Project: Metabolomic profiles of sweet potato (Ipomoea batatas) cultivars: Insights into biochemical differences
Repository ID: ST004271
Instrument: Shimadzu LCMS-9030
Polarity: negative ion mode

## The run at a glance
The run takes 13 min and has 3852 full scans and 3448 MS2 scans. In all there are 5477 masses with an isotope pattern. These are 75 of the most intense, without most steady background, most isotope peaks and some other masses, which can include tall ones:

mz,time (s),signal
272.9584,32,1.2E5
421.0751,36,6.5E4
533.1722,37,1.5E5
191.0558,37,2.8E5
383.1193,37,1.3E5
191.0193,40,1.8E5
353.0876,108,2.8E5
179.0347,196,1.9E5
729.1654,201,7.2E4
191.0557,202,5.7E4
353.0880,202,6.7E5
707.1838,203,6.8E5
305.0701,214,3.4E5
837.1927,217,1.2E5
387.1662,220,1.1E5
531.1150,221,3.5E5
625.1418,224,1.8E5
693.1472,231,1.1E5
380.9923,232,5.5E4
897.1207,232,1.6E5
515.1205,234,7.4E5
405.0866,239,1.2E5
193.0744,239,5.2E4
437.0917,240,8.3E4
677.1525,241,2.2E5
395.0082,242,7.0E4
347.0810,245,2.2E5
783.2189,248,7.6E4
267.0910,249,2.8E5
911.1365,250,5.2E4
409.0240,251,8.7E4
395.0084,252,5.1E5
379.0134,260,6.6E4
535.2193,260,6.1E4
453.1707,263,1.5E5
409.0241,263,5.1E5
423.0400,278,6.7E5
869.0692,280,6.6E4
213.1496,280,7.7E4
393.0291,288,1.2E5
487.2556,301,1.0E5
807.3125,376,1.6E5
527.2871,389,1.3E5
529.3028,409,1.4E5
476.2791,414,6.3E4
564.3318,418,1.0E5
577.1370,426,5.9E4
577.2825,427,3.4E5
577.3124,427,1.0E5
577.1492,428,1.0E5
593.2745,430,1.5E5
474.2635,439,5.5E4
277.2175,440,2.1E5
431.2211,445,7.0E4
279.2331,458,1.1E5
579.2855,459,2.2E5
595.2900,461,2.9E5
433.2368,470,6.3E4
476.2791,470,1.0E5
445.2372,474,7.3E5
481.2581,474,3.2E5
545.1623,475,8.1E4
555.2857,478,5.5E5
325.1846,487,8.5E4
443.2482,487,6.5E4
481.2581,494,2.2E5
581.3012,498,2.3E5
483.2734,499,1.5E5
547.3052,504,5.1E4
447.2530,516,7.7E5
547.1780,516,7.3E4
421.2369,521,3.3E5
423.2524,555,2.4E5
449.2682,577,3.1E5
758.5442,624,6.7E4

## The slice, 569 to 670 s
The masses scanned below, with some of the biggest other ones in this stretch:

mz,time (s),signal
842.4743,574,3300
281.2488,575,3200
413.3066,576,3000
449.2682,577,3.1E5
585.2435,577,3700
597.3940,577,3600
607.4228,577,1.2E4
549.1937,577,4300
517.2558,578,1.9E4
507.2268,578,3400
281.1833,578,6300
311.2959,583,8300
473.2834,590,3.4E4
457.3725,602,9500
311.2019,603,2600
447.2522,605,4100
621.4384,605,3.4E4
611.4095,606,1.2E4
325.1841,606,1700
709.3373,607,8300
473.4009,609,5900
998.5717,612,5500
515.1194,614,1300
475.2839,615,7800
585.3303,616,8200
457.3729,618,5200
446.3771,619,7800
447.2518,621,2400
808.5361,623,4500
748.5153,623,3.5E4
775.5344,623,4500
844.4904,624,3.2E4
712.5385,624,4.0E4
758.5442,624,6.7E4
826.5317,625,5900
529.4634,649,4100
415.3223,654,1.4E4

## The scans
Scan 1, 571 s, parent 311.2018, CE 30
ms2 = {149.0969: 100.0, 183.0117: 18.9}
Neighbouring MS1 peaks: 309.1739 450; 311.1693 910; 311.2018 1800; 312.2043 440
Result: C21H27O2-; most likely C21H28O2 as [M-H]-. No structure assigned. Confidence 0.78.
Possible structures for C21H28O2 [M-H]- (probability): 2-[(3,5-diethyl-2-hydroxyphenyl)methyl]-4,6-diethylphenol, CCc1cc(CC)c(O)c(Cc2cc(CC)cc(CC)c2O)c1 (0.10); Cc1cc(Cc2cc(C)c(C(C)C)cc2O)c(O)cc1C(C)C (0.07); 2-tert-butyl-6-[(3-tert-butyl-2-hydroxyphenyl)methyl]phenol, CC(C)(C)c1cccc(Cc2cccc(C(C)(C)C)c2O)c1O (0.06); 4-tert-butyl-2-[(5-tert-butyl-2-hydroxyphenyl)methyl]phenol, CC(C)(C)c1ccc(O)c(Cc2cc(C(C)(C)C)ccc2O)c1 (0.06); none of these (0.71)
Assigned peaks: 149.0969 = C10H13O-

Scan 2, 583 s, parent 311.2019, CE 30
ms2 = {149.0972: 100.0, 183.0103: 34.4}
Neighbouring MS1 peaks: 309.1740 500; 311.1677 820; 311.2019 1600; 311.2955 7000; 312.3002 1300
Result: C21H27O2-; most likely C21H28O2 as [M-H]-. No structure assigned. Confidence 0.78. The spectrum may be mixed.
Possible structures for C21H28O2 [M-H]- (probability): 2-[(3,5-diethyl-2-hydroxyphenyl)methyl]-4,6-diethylphenol, CCc1cc(CC)c(O)c(Cc2cc(CC)cc(CC)c2O)c1 (0.10); Cc1cc(Cc2cc(C)c(C(C)C)cc2O)c(O)cc1C(C)C (0.07); 2-tert-butyl-6-[(3-tert-butyl-2-hydroxyphenyl)methyl]phenol, CC(C)(C)c1cccc(Cc2cccc(C(C)(C)C)c2O)c1O (0.06); 4-tert-butyl-2-[(5-tert-butyl-2-hydroxyphenyl)methyl]phenol, CC(C)(C)c1ccc(O)c(Cc2cc(C(C)(C)C)ccc2O)c1 (0.06); none of these (0.71)
Assigned peaks: 149.0972 = C10H13O-

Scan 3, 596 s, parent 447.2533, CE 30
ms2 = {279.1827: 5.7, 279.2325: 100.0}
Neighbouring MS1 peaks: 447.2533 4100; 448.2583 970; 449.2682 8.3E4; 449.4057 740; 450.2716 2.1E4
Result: [M-H]- of C22H41O7P; a weak lead is CCCCCC=CCC=CCCCCCCCC(=O)OCC(O)COP(=O)(O)OC or something close to it. This scan alone may not settle the call. Confidence 0.51.
Assigned peaks: 279.2325 = C18H31O2-

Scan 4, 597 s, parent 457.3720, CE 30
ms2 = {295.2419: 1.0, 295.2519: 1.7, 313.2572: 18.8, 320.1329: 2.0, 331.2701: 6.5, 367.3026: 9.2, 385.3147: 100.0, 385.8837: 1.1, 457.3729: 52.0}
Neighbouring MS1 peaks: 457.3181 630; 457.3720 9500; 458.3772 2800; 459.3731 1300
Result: Candidate ion formulas, none certain: C27H53O3S- 0.56. Top candidate: [M-H]- of C27H54O3S. Under C27H53O3S-: peaks explained: 385.3147 C23H45O2S-, 367.3026 C23H43OS-, 313.2572 C19H37OS-. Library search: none.

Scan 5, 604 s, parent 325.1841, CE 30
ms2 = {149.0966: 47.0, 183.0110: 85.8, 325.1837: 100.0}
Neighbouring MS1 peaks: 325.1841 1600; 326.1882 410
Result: C18H29O3S-; most likely C18H30O3S as [M-H]-. No structure assigned. Confidence 0.93. Class: Benzene and substituted derivatives. This scan alone may not settle the call.
Possible structures for C18H30O3S [M-H]- (probability): 4-dodecan-2-ylbenzenesulfonic acid, CCCCCCCCCCC(C)c1ccc(S(=O)(=O)O)cc1 (0.16); 4-dodecan-3-ylbenzenesulfonic acid, CCCCCCCCCC(CC)c1ccc(S(=O)(=O)O)cc1 (0.11); 4-dodecan-4-ylbenzenesulfonic acid, CCCCCCCCC(CCC)c1ccc(S(=O)(=O)O)cc1 (0.05); 4-dodecan-5-ylbenzenesulfonic acid, CCCCCCCC(CCCC)c1ccc(S(=O)(=O)O)cc1 (0.03); none of these (0.65)
Assigned peaks: 325.1837 = precursor; 183.0110 = C8H7O3S-; 149.0966 = C10H13O-

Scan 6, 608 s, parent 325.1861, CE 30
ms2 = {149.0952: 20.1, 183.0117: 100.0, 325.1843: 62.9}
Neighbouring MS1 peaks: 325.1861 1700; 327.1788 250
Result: C18H29O3S-; most likely C18H30O3S as [M-H]-. No structure assigned. Confidence 0.93. Class: Benzene and substituted derivatives. This scan alone may not settle the call.
Possible structures for C18H30O3S [M-H]- (probability): 4-dodecan-2-ylbenzenesulfonic acid, CCCCCCCCCCC(C)c1ccc(S(=O)(=O)O)cc1 (0.16); 4-dodecan-3-ylbenzenesulfonic acid, CCCCCCCCCC(CC)c1ccc(S(=O)(=O)O)cc1 (0.11); 4-dodecan-4-ylbenzenesulfonic acid, CCCCCCCCC(CCC)c1ccc(S(=O)(=O)O)cc1 (0.05); 4-dodecan-5-ylbenzenesulfonic acid, CCCCCCCC(CCCC)c1ccc(S(=O)(=O)O)cc1 (0.03); none of these (0.65)
Assigned peaks: 325.1843 = precursor; 183.0117 = C8H7O3S-

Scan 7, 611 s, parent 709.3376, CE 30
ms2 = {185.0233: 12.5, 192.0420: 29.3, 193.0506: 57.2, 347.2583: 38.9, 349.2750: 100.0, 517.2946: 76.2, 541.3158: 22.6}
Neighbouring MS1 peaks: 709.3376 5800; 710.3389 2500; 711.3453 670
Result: Candidate ion formulas, none certain: C36H54O12P- 0.49; C43H49O9- 0.08. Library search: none.

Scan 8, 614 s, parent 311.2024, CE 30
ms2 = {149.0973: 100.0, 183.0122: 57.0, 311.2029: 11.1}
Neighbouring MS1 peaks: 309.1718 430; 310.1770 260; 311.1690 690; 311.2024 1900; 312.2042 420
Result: C21H27O2-; most likely C21H28O2 as [M-H]-. No structure assigned. Confidence 0.78. Class: Benzene and substituted derivatives.
Possible structures for C21H28O2 [M-H]- (probability): 2-[(3,5-diethyl-2-hydroxyphenyl)methyl]-4,6-diethylphenol, CCc1cc(CC)c(O)c(Cc2cc(CC)cc(CC)c2O)c1 (0.10); Cc1cc(Cc2cc(C)c(C(C)C)cc2O)c(O)cc1C(C)C (0.07); 2-tert-butyl-6-[(3-tert-butyl-2-hydroxyphenyl)methyl]phenol, CC(C)(C)c1cccc(Cc2cccc(C(C)(C)C)c2O)c1O (0.06); 4-tert-butyl-2-[(5-tert-butyl-2-hydroxyphenyl)methyl]phenol, CC(C)(C)c1ccc(O)c(Cc2cc(C(C)(C)C)ccc2O)c1 (0.06); none of these (0.71)
Assigned peaks: 311.2029 = precursor; 149.0973 = C10H13O-

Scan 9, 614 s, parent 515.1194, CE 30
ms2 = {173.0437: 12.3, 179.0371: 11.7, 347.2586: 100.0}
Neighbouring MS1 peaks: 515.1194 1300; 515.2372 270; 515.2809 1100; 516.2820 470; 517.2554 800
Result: Composition C25H23O12-; not identified further. This scan alone may not settle the call. Much of the strong signal is not assigned to this ion. The spectrum may be mixed.

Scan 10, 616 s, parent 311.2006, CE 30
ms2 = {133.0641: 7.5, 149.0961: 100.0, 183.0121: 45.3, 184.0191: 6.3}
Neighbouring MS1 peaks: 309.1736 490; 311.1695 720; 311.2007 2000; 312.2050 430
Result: C21H27O2-; most likely C21H28O2 as [M-H]-. No structure assigned. Confidence 0.99.
Possible structures for C21H28O2 [M-H]- (probability): 4-tert-butyl-2-[(5-tert-butyl-2-hydroxyphenyl)methyl]phenol, CC(C)(C)c1ccc(O)c(Cc2cc(C(C)(C)C)ccc2O)c1 (0.11); Cc1ccc(C(C)C)c(O)c1Cc1c(C)ccc(C(C)C)c1O (0.09); 2-tert-butyl-6-[(3-tert-butyl-2-hydroxyphenyl)methyl]phenol, CC(C)(C)c1cccc(Cc2cccc(C(C)(C)C)c2O)c1O (0.05); 4-butan-2-yl-2-[(5-butan-2-yl-2-hydroxyphenyl)methyl]phenol, CCC(C)c1ccc(O)c(Cc2cc(C(C)CC)ccc2O)c1 (0.04); Cc1cc(Cc2cc(C)c(C(C)C)cc2O)c(O)cc1C(C)C (0.03); none of these (0.68)
Assigned peaks: 149.0961 = C10H13O-

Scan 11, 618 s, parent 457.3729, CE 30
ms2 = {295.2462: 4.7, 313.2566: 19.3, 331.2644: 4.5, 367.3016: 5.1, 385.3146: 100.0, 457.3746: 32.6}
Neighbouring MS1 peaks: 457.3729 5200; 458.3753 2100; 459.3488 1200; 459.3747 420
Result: Best formula C27H54O3S as [M-H]-; not identified further.
Assigned peaks: 457.3746 = precursor; 385.3146 = C23H45O2S- (C4H8O lost); 367.3016 = C23H43OS- (C4H10O2 lost); 313.2566 = C19H37OS-; 295.2462 = C19H35S-

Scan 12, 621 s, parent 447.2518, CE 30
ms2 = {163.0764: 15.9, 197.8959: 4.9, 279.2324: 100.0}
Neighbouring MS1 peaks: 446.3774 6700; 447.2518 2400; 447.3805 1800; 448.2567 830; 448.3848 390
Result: Best ion formula, uncertain: C22H40O7P-. Confidence 0.52.
Possible structures for C22H41O7P [M-H]- (probability): CCCCCC=CCC=CCCCCCCCC(=O)OCC(O)COP(=O)(O)OC (0.38); none of these (0.62)
Assigned peaks: 279.2324 = C18H31O2-; 163.0764 = C10H11O2-

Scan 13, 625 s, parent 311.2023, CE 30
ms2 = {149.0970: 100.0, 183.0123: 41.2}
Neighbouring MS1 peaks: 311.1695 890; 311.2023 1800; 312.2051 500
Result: C21H27O2-; most likely C21H28O2 as [M-H]-. No structure assigned. Confidence 0.78.
Possible structures for C21H28O2 [M-H]- (probability): 2-[(3,5-diethyl-2-hydroxyphenyl)methyl]-4,6-diethylphenol, CCc1cc(CC)c(O)c(Cc2cc(CC)cc(CC)c2O)c1 (0.10); Cc1cc(Cc2cc(C)c(C(C)C)cc2O)c(O)cc1C(C)C (0.07); 2-tert-butyl-6-[(3-tert-butyl-2-hydroxyphenyl)methyl]phenol, CC(C)(C)c1cccc(Cc2cccc(C(C)(C)C)c2O)c1O (0.06); 4-tert-butyl-2-[(5-tert-butyl-2-hydroxyphenyl)methyl]phenol, CC(C)(C)c1ccc(O)c(Cc2cc(C(C)(C)C)ccc2O)c1 (0.06); none of these (0.71)
Assigned peaks: 149.0970 = C10H13O-

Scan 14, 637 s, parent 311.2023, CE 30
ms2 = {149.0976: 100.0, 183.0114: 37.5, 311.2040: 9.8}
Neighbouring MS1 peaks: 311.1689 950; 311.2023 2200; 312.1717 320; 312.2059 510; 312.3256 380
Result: C21H27O2-; most likely C21H28O2 as [M-H]-. No structure assigned. Confidence 0.78.
Possible structures for C21H28O2 [M-H]- (probability): 2-[(3,5-diethyl-2-hydroxyphenyl)methyl]-4,6-diethylphenol, CCc1cc(CC)c(O)c(Cc2cc(CC)cc(CC)c2O)c1 (0.10); Cc1cc(Cc2cc(C)c(C(C)C)cc2O)c(O)cc1C(C)C (0.07); 2-tert-butyl-6-[(3-tert-butyl-2-hydroxyphenyl)methyl]phenol, CC(C)(C)c1cccc(Cc2cccc(C(C)(C)C)c2O)c1O (0.06); 4-tert-butyl-2-[(5-tert-butyl-2-hydroxyphenyl)methyl]phenol, CC(C)(C)c1ccc(O)c(Cc2cc(C(C)(C)C)ccc2O)c1 (0.06); none of these (0.71)
Assigned peaks: 311.2040 = precursor; 149.0976 = C10H13O-

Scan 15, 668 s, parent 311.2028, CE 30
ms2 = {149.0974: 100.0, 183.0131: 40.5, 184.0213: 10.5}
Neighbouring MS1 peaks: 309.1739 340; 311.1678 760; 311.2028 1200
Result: C21H27O2-; most likely C21H28O2 as [M-H]-. No structure assigned. Confidence 1.00.
Possible structures for C21H28O2 [M-H]- (probability): 4-tert-butyl-2-[(5-tert-butyl-2-hydroxyphenyl)methyl]phenol, CC(C)(C)c1ccc(O)c(Cc2cc(C(C)(C)C)ccc2O)c1 (0.11); Cc1ccc(C(C)C)c(O)c1Cc1c(C)ccc(C(C)C)c1O (0.09); 2-tert-butyl-6-[(3-tert-butyl-2-hydroxyphenyl)methyl]phenol, CC(C)(C)c1cccc(Cc2cccc(C(C)(C)C)c2O)c1O (0.05); 4-butan-2-yl-2-[(5-butan-2-yl-2-hydroxyphenyl)methyl]phenol, CCC(C)c1ccc(O)c(Cc2cc(C(C)CC)ccc2O)c1 (0.04); Cc1cc(Cc2cc(C)c(C(C)C)cc2O)c(O)cc1C(C)C (0.03); none of these (0.68)
Assigned peaks: 149.0974 = C10H13O-

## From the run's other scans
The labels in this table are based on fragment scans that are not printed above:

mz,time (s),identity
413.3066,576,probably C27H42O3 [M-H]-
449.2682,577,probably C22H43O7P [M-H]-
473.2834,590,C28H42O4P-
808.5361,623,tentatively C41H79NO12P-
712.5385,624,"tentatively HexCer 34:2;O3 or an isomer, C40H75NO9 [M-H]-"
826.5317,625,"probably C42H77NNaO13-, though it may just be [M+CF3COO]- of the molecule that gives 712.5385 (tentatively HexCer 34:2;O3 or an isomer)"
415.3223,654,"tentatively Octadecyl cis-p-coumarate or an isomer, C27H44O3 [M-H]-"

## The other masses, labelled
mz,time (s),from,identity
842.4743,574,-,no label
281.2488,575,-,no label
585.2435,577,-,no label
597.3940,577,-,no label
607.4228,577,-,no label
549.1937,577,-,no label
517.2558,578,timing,probably [M-H+HCOONa]- of the molecule that gives 449.2682 (C22H43O7P)
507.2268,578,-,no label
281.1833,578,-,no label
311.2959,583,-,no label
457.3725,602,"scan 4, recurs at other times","no label (perhaps background, or a peak's tail)"
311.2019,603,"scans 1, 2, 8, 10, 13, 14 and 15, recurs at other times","probably C21H28O2 [M-H]- (perhaps background, or a peak's tail)"
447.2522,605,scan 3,"tentatively CCCCCC=CCC=CCCCCCCCC(=O)OCC(O)COP(=O)(O)OC or an isomer, C22H41O7P [M-H]-"
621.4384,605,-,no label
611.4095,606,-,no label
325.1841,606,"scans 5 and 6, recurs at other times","probably C18H30O3S [M-H]- (perhaps background, or a peak's tail)"
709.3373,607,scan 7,no label
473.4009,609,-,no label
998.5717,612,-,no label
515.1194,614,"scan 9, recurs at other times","probably C25H23O12- (the spectrum may be mixed) (perhaps background, or a peak's tail)"
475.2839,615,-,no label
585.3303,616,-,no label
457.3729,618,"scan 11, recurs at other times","probably C27H54O3S [M-H]- (perhaps background, or a peak's tail)"
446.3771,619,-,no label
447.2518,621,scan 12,tentatively C22H40O7P-
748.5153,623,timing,probably [M+Cl]- of the molecule that gives 712.5385 (tentatively HexCer 34:2;O3 or an isomer)
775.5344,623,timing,probably [M+NO3]- of the molecule that gives 712.5385 (tentatively HexCer 34:2;O3 or an isomer)
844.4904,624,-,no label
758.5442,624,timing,probably [M+HCOO]- of the molecule that gives 712.5385 (tentatively HexCer 34:2;O3 or an isomer)
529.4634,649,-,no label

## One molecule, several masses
- At 577 s, 2 masses probably come from one molecule, C22H43O7P: 449.2682 [M-H]- and 517.2558 [M-H+HCOONa]-.
- At 624 s, 4 masses probably come from one molecule, tentatively HexCer 34:2;O3 or an isomer (C40H75NO9): 712.5385 [M-H]-, 758.5442 [M+HCOO]-, 748.5153 [M+Cl]- and 775.5344 [M+NO3]-.